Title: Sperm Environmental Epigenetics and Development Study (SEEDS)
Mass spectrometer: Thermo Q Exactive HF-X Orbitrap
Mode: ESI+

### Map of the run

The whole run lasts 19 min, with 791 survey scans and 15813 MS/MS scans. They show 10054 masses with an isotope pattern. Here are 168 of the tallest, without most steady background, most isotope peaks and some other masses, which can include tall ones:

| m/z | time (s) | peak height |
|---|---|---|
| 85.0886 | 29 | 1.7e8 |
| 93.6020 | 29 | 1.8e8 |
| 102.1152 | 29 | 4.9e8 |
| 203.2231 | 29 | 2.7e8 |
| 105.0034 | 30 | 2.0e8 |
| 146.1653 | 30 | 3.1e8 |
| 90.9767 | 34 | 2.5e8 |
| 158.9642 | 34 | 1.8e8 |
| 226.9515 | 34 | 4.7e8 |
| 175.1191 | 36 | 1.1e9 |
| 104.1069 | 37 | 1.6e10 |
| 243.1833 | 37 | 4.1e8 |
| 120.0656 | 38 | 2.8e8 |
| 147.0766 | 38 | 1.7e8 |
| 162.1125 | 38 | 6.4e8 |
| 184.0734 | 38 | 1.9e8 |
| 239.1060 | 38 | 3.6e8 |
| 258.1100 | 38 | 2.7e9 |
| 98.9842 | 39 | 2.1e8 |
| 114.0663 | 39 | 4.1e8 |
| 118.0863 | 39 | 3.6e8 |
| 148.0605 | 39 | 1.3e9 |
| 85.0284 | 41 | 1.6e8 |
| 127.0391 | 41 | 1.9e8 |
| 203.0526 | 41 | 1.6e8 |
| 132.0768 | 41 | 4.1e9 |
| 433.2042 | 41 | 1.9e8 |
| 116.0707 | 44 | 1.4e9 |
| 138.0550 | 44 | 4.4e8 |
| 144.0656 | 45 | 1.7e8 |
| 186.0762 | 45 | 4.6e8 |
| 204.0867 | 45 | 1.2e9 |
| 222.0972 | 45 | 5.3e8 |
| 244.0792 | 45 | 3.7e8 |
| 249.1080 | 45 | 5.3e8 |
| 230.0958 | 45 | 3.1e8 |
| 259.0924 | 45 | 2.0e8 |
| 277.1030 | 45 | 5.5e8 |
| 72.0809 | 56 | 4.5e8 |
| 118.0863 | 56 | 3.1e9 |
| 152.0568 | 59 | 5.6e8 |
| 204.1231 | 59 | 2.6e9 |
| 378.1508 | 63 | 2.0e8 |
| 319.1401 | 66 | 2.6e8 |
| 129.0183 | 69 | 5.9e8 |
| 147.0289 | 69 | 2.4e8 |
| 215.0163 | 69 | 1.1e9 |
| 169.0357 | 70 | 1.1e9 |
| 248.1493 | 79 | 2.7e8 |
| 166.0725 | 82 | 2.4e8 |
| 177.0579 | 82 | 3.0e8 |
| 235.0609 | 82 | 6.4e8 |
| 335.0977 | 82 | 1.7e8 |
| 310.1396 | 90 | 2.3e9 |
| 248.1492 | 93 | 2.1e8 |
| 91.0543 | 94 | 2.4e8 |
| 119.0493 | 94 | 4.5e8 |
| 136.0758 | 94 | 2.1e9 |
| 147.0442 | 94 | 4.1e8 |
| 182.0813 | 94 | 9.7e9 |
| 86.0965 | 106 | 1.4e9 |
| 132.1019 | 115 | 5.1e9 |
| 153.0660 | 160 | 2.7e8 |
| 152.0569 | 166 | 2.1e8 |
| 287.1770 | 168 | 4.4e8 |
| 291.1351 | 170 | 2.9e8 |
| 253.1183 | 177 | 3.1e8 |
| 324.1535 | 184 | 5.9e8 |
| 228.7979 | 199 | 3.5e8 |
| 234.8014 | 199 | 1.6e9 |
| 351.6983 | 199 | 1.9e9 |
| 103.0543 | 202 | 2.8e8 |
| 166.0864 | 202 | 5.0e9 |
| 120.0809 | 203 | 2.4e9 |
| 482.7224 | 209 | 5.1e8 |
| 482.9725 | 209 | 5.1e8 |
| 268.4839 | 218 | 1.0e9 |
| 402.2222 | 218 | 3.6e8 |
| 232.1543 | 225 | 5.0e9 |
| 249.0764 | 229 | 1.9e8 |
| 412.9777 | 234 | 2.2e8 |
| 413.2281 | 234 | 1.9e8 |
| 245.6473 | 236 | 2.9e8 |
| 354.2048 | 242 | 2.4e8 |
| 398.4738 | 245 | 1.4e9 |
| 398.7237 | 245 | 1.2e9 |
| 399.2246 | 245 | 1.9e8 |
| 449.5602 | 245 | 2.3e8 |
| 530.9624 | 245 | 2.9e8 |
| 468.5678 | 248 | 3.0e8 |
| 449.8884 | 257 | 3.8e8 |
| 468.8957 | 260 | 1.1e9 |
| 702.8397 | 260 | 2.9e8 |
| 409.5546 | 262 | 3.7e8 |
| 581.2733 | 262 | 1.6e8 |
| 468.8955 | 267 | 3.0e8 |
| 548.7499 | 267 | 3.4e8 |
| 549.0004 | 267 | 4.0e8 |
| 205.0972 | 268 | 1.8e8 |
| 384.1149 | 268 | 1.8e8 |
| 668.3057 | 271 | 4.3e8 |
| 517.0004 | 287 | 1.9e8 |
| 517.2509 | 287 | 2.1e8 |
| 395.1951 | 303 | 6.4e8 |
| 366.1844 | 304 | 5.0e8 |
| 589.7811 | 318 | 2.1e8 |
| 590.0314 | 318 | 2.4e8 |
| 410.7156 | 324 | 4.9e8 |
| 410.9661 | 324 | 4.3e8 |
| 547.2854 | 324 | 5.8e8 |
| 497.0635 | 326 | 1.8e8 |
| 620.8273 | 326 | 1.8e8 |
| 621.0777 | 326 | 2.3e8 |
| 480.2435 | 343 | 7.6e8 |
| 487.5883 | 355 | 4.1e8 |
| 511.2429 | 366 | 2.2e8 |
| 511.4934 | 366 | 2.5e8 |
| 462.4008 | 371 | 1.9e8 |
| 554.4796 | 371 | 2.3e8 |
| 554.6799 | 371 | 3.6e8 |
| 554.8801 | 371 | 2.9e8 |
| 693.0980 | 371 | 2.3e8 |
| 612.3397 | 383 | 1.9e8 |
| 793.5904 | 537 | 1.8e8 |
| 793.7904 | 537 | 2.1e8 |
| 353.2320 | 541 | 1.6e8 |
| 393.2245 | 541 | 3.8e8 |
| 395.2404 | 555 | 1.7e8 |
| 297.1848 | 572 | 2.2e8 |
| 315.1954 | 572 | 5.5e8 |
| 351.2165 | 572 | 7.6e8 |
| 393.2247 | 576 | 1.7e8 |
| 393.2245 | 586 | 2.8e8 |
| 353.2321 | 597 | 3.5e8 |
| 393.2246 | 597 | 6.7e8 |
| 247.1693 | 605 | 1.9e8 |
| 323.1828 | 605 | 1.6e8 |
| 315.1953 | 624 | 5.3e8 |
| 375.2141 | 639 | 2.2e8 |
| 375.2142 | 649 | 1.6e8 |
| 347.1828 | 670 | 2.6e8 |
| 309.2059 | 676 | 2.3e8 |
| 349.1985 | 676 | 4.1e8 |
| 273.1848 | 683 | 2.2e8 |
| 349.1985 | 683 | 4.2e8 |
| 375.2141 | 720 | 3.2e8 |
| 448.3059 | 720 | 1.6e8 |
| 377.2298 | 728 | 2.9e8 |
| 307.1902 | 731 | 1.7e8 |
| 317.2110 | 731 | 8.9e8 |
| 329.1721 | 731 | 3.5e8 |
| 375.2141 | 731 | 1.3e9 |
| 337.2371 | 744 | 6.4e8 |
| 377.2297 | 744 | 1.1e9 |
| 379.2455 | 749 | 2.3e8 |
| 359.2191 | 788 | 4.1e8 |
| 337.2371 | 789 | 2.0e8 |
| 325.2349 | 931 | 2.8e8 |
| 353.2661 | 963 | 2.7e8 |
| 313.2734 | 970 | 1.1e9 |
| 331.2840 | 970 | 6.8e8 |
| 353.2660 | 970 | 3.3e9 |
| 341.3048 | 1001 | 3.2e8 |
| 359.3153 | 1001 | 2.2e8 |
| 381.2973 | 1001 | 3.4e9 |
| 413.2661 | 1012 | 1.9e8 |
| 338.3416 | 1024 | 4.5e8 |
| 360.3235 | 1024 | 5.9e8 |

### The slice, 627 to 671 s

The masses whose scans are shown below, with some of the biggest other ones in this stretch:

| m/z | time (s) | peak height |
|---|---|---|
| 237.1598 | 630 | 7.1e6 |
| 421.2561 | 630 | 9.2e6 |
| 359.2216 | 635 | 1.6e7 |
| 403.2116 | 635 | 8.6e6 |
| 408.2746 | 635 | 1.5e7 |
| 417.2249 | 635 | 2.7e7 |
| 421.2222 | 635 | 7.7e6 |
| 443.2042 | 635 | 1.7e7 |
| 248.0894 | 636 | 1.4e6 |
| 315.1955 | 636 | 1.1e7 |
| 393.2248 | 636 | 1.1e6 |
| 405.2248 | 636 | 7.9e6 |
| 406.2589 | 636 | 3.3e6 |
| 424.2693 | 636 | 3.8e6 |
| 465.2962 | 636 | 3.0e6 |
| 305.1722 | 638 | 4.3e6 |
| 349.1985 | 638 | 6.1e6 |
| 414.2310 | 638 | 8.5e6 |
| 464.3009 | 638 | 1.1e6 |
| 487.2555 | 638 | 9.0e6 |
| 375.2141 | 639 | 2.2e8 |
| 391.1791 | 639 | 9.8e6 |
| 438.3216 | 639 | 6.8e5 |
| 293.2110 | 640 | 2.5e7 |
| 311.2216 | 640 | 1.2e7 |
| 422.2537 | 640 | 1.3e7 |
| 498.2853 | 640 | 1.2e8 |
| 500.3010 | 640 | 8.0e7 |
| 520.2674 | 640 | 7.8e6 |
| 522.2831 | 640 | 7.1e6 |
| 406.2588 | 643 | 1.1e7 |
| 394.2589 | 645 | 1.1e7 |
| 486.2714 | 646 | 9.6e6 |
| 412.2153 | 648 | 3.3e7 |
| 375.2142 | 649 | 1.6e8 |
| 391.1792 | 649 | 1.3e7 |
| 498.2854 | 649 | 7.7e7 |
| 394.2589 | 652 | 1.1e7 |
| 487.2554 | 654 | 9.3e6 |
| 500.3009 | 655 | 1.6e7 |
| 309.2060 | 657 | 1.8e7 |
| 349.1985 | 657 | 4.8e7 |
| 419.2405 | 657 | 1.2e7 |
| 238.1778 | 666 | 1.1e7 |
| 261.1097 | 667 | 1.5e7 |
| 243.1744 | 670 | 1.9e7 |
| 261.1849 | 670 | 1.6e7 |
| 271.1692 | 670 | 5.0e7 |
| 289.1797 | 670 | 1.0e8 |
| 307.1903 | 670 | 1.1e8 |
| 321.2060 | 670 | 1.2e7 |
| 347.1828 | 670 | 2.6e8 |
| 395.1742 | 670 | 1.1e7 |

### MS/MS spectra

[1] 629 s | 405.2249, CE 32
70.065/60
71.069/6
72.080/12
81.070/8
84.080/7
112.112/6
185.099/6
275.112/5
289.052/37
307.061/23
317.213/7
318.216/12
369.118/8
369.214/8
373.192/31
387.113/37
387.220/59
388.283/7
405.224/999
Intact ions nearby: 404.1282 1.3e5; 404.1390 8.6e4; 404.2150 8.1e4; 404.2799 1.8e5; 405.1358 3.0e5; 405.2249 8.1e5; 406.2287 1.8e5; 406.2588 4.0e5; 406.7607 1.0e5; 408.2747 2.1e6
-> Fragments with one fitting formula: 84.080 C5H10N+, 81.070 C6H9+, 72.080 C4H10N+, 70.065 C4H8N+. Often a marker: 70.065 (proline immonium); isomers are possible.

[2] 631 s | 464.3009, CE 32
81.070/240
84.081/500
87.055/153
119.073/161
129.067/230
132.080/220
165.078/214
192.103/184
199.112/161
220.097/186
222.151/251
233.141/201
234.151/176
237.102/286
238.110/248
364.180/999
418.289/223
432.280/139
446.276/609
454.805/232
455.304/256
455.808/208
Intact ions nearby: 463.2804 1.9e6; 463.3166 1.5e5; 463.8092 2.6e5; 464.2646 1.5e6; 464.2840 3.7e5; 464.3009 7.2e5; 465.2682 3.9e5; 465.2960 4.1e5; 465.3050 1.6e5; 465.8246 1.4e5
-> Composition C26H42NO6+; not identified further. This scan alone may not settle the call. The spectrum may be mixed.

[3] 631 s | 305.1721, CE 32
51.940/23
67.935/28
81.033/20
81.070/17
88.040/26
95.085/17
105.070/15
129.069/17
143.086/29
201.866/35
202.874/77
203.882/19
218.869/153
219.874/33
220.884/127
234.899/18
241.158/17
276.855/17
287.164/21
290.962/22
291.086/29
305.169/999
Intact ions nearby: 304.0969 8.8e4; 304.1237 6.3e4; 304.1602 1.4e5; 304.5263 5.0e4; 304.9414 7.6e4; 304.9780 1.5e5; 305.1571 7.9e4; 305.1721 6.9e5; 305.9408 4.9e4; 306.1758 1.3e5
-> Fragments with one fitting formula: 105.070 C8H9+, 88.040 C3H6NO2+, 81.070 C6H9+, 81.033 C5H5O+.

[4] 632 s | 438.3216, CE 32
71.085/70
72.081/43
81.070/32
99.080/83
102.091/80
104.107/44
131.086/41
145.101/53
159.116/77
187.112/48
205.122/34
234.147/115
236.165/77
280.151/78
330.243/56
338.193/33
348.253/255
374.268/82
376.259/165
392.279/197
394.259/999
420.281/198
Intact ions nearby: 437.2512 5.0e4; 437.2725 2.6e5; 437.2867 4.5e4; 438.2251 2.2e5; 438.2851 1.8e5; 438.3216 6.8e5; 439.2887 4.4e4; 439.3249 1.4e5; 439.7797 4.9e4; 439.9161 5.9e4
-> Ion formula probably C25H44NO5+. (p = 0.63).
Peak formulas, by exact mass:
m/z 71.085 C5H11+
m/z 72.081 C4H10N+
m/z 99.080 C6H11O+
m/z 102.091 C5H12NO+
m/z 104.107 C5H14NO+
m/z 131.086 C10H11+
m/z 145.101 C11H13+
m/z 159.116 C12H15+
m/z 187.112 C13H15O+
m/z 236.165 C14H22NO2+
m/z 348.253 C21H34NO3+ (loss of C4H10O2)
m/z 374.268 C23H36NO3+
m/z 392.279 C23H38NO4+ (loss of C2H6O)
m/z 394.259 C22H36NO5+ (loss of C3H8)

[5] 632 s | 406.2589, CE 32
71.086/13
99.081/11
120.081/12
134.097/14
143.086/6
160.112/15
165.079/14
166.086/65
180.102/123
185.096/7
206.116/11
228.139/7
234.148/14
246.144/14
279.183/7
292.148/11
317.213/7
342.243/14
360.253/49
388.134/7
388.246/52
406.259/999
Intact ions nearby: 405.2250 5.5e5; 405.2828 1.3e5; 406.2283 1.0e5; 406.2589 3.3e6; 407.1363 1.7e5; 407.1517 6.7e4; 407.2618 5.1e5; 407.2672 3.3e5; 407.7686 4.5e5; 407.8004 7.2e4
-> Ion formula probably C23H36NO5+. (p = 0.70).
Peak formulas, by exact mass:
m/z 71.086 C5H11+
m/z 99.081 C6H11O+
m/z 120.081 C8H10N+
m/z 134.097 C9H12N+
m/z 143.086 C11H11+
m/z 160.112 C11H14N+
m/z 165.079 C9H11NO2+•
m/z 166.086 C9H12NO2+
m/z 180.102 C10H14NO2+
m/z 185.096 C13H13O+
m/z 228.139 C15H18NO+ (loss of C8H18O4)
m/z 234.148 C14H20NO2+ (loss of C9H16O3)
m/z 342.243 C22H32NO2+ (loss of CH2O2 + H2O)
m/z 360.253 C22H34NO3+ (loss of CH2O2)
m/z 406.259 C23H36NO5+ (precursor)

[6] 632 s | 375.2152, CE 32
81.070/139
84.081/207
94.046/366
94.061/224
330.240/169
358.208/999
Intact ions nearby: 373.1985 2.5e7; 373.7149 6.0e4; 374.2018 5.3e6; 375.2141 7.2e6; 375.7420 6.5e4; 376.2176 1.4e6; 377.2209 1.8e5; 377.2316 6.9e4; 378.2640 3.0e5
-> Fragments with one fitting formula: 84.081 C5H10N+, 81.070 C6H9+. Often a marker: 84.081 (lysine or pipecolate immonium); isomers are possible.

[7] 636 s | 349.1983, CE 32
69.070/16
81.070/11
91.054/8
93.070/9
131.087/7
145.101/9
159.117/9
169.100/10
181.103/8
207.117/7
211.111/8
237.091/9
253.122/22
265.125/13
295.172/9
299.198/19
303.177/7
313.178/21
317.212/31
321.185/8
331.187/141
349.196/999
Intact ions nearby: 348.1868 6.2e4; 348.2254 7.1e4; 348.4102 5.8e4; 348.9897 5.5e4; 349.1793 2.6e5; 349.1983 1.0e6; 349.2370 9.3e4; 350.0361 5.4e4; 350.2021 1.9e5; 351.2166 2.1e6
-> Losses from the precursor: H2O to 331.187, 2 H2O to 313.178. Fragments with one fitting formula: 159.117 C12H15+, 145.101 C11H13+, 93.070 C7H9+, 91.054 C7H7+, 81.070 C6H9+, 69.070 C5H9+.

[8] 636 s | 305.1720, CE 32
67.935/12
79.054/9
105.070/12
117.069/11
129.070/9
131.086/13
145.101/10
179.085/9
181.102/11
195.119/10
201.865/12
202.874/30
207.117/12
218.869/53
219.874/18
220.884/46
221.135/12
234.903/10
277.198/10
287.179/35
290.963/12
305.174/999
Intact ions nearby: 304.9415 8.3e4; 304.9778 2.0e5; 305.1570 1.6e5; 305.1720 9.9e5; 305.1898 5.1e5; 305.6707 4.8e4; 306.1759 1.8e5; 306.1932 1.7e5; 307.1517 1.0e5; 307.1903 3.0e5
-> Composition C16H26NaO4+; not identified further. This ion alone may not settle the call. The spectrum may be mixed.

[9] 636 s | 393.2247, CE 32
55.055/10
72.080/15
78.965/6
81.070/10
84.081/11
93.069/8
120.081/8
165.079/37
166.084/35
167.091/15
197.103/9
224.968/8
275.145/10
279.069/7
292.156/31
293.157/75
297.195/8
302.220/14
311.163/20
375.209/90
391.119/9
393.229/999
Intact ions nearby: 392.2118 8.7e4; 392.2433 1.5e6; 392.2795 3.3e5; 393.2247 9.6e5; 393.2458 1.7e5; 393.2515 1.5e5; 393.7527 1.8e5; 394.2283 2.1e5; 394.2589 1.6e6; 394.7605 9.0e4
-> Fragments with one fitting formula: 120.081 C8H10N+, 93.069 C7H9+, 84.081 C5H10N+, 81.070 C6H9+, 72.080 C4H10N+, 55.055 C4H7+.

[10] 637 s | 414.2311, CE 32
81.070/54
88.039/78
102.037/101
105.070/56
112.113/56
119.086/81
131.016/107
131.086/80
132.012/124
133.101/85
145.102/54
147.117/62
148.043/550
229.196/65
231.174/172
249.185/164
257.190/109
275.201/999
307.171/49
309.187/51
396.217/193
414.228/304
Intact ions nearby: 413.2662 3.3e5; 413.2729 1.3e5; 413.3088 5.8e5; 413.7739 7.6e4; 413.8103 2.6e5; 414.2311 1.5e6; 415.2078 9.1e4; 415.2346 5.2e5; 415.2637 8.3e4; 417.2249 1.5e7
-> Composition C21H36NO5S+; not identified further. (p = 0.99).
Peak formulas, by exact mass:
m/z 81.070 C6H9+
m/z 88.039 C3H6NO2+
m/z 102.037 C4H8NS+
m/z 105.070 C8H9+
m/z 112.113 C7H14N+
m/z 119.086 C9H11+
m/z 131.016 C5H7O2S+
m/z 131.086 C10H11+
m/z 132.012 C4H6NO2S+
m/z 133.101 C10H13+
m/z 145.102 C11H13+
m/z 147.117 C11H15+
m/z 148.043 C5H10NO2S+
m/z 229.196 C17H25+ (loss of C4H11NO5S)
m/z 231.174 C16H23O+ (loss of C5H13NO4S)
m/z 249.185 C16H25O2+ (loss of C5H11NO3S)
m/z 257.190 C18H25O+
m/z 275.201 C18H27O2+ (loss of C3H9NO3S)
m/z 414.228 C21H36NO5S+ (precursor)

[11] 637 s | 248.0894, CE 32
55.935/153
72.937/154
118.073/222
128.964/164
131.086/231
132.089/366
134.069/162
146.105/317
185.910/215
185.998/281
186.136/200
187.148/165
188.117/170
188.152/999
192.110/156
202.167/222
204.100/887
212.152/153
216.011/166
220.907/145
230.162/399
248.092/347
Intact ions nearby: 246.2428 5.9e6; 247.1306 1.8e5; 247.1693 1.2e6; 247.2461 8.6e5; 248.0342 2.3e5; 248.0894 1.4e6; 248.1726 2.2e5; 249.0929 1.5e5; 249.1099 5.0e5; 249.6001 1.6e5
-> Losses from the precursor: CO2 to 204.100.

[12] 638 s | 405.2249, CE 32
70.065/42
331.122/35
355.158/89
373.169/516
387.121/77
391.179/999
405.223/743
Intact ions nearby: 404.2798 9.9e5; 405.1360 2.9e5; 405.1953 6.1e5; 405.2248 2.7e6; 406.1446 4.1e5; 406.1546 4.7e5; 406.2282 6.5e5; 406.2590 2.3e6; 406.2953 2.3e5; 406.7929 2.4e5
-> Ion formula probably C21H34NaO6+. This scan alone may not settle the call. Some main peaks are unassigned, so the spectrum may be mixed.

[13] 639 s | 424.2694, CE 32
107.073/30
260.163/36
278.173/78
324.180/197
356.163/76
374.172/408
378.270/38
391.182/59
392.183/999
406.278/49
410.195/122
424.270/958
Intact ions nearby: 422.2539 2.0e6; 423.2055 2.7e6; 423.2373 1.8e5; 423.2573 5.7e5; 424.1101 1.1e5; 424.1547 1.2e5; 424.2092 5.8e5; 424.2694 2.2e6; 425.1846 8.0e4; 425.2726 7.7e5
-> Composition C23H38NO6+; not identified further. This scan alone may not settle the call. Some main peaks are unassigned, so the spectrum may be mixed.

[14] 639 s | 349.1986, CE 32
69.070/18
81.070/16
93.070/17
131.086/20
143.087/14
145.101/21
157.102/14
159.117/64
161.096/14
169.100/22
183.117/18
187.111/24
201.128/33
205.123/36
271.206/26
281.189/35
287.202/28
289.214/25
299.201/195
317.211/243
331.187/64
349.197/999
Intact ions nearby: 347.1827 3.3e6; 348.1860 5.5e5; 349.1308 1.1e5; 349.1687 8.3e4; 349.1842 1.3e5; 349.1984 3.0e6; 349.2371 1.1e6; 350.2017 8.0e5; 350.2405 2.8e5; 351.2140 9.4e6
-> Fragments with one fitting formula: 159.117 C12H15+, 157.102 C12H13+, 145.101 C11H13+, 131.086 C10H11+, 93.070 C7H9+, 81.070 C6H9+, 69.070 C5H9+.

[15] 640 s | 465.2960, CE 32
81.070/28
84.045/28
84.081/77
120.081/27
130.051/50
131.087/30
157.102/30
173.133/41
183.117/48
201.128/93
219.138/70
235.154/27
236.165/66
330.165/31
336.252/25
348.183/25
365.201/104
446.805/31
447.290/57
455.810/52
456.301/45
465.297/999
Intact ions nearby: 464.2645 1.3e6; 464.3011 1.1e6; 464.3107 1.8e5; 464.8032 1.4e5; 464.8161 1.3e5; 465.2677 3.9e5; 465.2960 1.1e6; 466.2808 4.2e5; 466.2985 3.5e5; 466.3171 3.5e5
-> Ion formula probably C25H41N2O6+. This scan alone may not settle the call. (p = 0.79).
Peak formulas, by exact mass:
m/z 81.070 C6H9+
m/z 84.045 C4H6NO+
m/z 84.081 C5H10N+
m/z 120.081 C8H10N+
m/z 157.102 C12H13+
m/z 173.133 C13H17+
m/z 183.117 C14H15+
m/z 201.128 C14H17O+
m/z 219.138 C14H19O2+
m/z 235.154 C11H23O5+
m/z 236.165 C14H22NO2+
m/z 465.297 C25H41N2O6+ (precursor)

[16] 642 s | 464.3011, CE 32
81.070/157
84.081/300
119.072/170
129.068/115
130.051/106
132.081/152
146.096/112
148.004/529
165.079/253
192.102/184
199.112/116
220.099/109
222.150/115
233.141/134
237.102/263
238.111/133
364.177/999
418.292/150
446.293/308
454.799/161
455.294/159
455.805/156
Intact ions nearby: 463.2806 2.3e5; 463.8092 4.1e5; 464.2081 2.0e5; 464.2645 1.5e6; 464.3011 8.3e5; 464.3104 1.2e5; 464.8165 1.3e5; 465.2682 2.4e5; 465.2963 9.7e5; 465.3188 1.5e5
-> Composition C26H42NO6+; not identified further. This scan alone may not settle the call. (p = 0.97) The spectrum may be mixed.
Peak formulas, by exact mass:
m/z 81.070 C6H9+
m/z 84.081 C5H10N+
m/z 119.072 C8H9N+•
m/z 130.051 C5H8NO3+
m/z 132.081 C9H10N+
m/z 146.096 C10H12N+
m/z 165.079 C9H11NO2+•
m/z 192.102 C11H14NO2+
m/z 199.112 C14H15O+
m/z 233.141 C14H19NO2+•
m/z 364.177 C19H26NO6+ (loss of C7H16)

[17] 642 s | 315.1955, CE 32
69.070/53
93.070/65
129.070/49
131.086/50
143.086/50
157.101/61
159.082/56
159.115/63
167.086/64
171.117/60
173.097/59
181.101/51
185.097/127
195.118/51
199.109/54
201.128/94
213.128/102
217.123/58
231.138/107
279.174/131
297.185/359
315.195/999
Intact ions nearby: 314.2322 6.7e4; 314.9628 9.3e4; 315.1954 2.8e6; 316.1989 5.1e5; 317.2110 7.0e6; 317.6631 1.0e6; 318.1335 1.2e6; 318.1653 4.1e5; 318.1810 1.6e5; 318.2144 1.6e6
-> Composition C20H27O3+; not identified further. (p = 1.00).
Structure candidates for C20H28O4 [M+H-H2O]+, most likely first:
PGB3 (LMFA03010141), CCC=CCC(O)C=CC1=C(CC=CCCCC(=O)O)C(=O)CC1 (0.15)
something else (0.85)
Peak formulas, by exact mass:
m/z 69.070 C5H9+
m/z 93.070 C7H9+
m/z 129.070 C10H9+ (loss of C10H18O3)
m/z 131.086 C10H11+ (loss of C10H16O3)
m/z 143.086 C11H11+ (loss of C9H16O3)
m/z 157.101 C12H13+ (loss of C8H14O3)
m/z 167.086 C13H11+ (loss of C7H16O3)
m/z 171.117 C13H15+ (loss of C7H12O3)
m/z 173.097 C12H13O+ (loss of C8H14O2)
m/z 181.101 C14H13+ (loss of C6H14O3)
m/z 185.097 C13H13O+ (loss of C7H14O2)
m/z 195.118 C15H15+ (loss of C5H12O3)
m/z 201.128 C14H17O+ (loss of C6H10O2)
m/z 213.128 C15H17O+ (loss of C5H10O2)
m/z 217.123 C14H17O2+ (loss of C6H10O)
m/z 231.138 C15H19O2+ (loss of C5H8O)
m/z 297.185 C20H25O2+ (loss of H2O)
m/z 315.195 C20H27O3+ (precursor)

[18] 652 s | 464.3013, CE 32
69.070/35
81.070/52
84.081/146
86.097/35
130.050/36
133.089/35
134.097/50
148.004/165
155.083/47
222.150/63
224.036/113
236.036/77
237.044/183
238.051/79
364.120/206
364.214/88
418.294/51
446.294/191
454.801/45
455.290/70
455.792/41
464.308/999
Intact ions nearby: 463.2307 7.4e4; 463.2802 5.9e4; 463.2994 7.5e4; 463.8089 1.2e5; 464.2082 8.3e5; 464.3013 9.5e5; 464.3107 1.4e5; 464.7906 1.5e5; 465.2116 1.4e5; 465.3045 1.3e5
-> Fragments with one fitting formula: 130.050 C5H8NO3+, 84.081 C5H10N+, 81.070 C6H9+, 69.070 C5H9+. Often a marker: 84.081 (lysine or pipecolate immonium); isomers are possible. The spectrum may be mixed.

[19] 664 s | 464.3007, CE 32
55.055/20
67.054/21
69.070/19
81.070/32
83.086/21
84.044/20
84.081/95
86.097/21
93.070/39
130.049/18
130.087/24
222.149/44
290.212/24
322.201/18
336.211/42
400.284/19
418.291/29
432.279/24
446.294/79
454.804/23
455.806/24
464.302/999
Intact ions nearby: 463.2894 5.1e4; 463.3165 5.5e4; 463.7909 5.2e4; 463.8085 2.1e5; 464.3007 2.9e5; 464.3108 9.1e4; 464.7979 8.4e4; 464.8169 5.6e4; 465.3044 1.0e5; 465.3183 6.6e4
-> Composition C26H42NO6+; not identified further. (p = 0.99).
Peak formulas, by exact mass:
m/z 55.055 C4H7+
m/z 67.054 C5H7+
m/z 69.070 C5H9+
m/z 81.070 C6H9+
m/z 83.086 C6H11+
m/z 84.044 C4H6NO+
m/z 84.081 C5H10N+
m/z 86.097 C5H12N+
m/z 93.070 C7H9+
m/z 130.087 C6H12NO2+
m/z 222.149 C13H20NO2+
m/z 290.212 C18H28NO2+ (loss of C8H14O4)
m/z 322.201 C18H28NO4+ (loss of C8H14O2)
m/z 400.284 C25H38NO3+ (loss of CH2O2 + H2O)
m/z 464.302 C26H42NO6+ (precursor)

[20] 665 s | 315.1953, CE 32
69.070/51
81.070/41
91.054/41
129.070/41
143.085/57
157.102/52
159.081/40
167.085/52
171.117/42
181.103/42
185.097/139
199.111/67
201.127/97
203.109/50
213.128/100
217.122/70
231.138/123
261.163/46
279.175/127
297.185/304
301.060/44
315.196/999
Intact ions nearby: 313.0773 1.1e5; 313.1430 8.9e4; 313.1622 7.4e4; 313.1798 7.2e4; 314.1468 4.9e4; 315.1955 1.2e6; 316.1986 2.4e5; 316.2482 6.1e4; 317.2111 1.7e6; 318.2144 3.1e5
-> Composition C20H27O3+; not identified further. (p = 1.00).
Peak formulas, by exact mass:
m/z 69.070 C5H9+
m/z 81.070 C6H9+
m/z 91.054 C7H7+
m/z 129.070 C10H9+ (loss of C10H18O3)
m/z 143.085 C11H11+ (loss of C9H16O3)
m/z 157.102 C12H13+ (loss of C8H14O3)
m/z 159.081 C11H11O+ (loss of C9H16O2)
m/z 167.085 C13H11+ (loss of C7H16O3)
m/z 171.117 C13H15+ (loss of C7H12O3)
m/z 185.097 C13H13O+ (loss of C7H14O2)
m/z 199.111 C14H15O+ (loss of C6H12O2)
m/z 201.127 C14H17O+ (loss of C6H10O2)
m/z 213.128 C15H17O+ (loss of C5H10O2)
m/z 217.122 C14H17O2+ (loss of C6H10O)
m/z 231.138 C15H19O2+ (loss of C5H8O)
m/z 261.163 C20H21+ (loss of 3 H2O)
m/z 279.175 C20H23O+ (loss of 2 H2O)
m/z 297.185 C20H25O2+ (loss of H2O)
m/z 315.196 C20H27O3+ (precursor)

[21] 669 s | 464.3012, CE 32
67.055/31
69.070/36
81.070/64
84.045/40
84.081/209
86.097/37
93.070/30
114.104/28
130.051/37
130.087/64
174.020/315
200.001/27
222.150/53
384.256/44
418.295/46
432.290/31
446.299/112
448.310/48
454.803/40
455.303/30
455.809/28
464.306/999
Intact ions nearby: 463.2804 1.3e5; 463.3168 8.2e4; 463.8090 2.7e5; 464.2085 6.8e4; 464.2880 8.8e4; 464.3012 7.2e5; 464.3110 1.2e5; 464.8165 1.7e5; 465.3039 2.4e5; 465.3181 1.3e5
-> Fragments with one fitting formula: 130.087 C6H12NO2+, 93.070 C7H9+, 86.097 C5H12N+, 84.081 C5H10N+, 84.045 C4H6NO+, 81.070 C6H9+, 69.070 C5H9+, 67.055 C5H7+. Often a marker: 84.081 (lysine or pipecolate immonium); isomers are possible. The spectrum may be mixed.

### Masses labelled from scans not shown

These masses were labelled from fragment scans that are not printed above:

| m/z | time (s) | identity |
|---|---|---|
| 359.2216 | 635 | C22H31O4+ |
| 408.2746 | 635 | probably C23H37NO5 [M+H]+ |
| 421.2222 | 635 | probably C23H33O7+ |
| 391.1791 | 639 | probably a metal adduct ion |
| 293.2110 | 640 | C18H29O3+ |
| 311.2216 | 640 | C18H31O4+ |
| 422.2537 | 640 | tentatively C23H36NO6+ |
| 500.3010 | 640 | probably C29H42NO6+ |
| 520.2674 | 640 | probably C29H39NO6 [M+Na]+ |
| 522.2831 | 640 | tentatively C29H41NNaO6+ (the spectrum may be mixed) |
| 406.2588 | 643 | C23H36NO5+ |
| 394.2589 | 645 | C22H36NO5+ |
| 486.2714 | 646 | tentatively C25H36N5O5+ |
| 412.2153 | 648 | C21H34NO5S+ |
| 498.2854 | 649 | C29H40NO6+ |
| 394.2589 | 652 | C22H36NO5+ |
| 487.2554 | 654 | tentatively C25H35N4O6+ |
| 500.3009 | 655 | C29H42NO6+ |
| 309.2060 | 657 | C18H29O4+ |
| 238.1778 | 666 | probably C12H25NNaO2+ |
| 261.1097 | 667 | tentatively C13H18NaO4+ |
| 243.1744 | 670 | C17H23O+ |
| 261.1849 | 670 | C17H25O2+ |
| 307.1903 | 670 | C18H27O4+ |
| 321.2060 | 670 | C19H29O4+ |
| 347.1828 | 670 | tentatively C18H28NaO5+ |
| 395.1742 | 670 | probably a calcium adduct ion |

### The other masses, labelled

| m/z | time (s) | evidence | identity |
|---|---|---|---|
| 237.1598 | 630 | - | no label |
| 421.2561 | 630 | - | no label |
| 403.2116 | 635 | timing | probably [M+H-H2O]+ of the molecule that gives 421.2222 (C23H32O7) |
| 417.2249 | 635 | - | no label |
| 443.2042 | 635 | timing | probably [M+Na]+ of the molecule that gives 421.2222 (C23H32O7) |
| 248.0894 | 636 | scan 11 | no label |
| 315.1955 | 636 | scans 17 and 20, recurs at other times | C20H27O3+ (perhaps background, or a peak's tail) |
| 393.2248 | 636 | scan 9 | no label |
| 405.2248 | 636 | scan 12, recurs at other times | tentatively C21H34NaO6+ (the spectrum may be mixed) (perhaps background, or a peak's tail) |
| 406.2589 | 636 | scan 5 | tentatively C23H36NO5+ |
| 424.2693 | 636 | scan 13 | probably C23H38NO6+ (the spectrum may be mixed) |
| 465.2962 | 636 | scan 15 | tentatively C25H41N2O6+ |
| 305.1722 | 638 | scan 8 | probably C16H26NaO4+ (the spectrum may be mixed) |
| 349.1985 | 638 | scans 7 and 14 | no label |
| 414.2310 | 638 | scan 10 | C21H36NO5S+ |
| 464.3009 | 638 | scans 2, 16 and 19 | probably C26H42NO6+ (the spectrum may be mixed) |
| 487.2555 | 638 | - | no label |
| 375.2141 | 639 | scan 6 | no label |
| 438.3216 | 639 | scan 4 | tentatively C25H44NO5+ |
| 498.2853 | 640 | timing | probably [M+H]+ of the molecule that gives 520.2674 (C29H39NO6) |
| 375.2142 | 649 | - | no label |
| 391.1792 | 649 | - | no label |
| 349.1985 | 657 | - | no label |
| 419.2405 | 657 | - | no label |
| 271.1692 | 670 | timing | probably [M+H-2H2O]+ of the molecule that gives 307.1903 (C18H26O4) |
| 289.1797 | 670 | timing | probably [M+H-H2O]+ of the molecule that gives 307.1903 (C18H26O4) |

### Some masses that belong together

- At 635 s, 3 masses probably come from one molecule, C23H32O7: 421.2222 [M+H]+, 443.2042 [M+Na]+ and 403.2116 [M+H-H2O]+.
- At 640 s, 2 masses probably come from one molecule, C29H39NO6: 520.2674 [M+Na]+ and 498.2853 [M+H]+.
- At 670 s, 3 masses probably come from one molecule, C18H26O4: 307.1903 [M+H]+, 289.1797 [M+H-H2O]+ and 271.1692 [M+H-2H2O]+.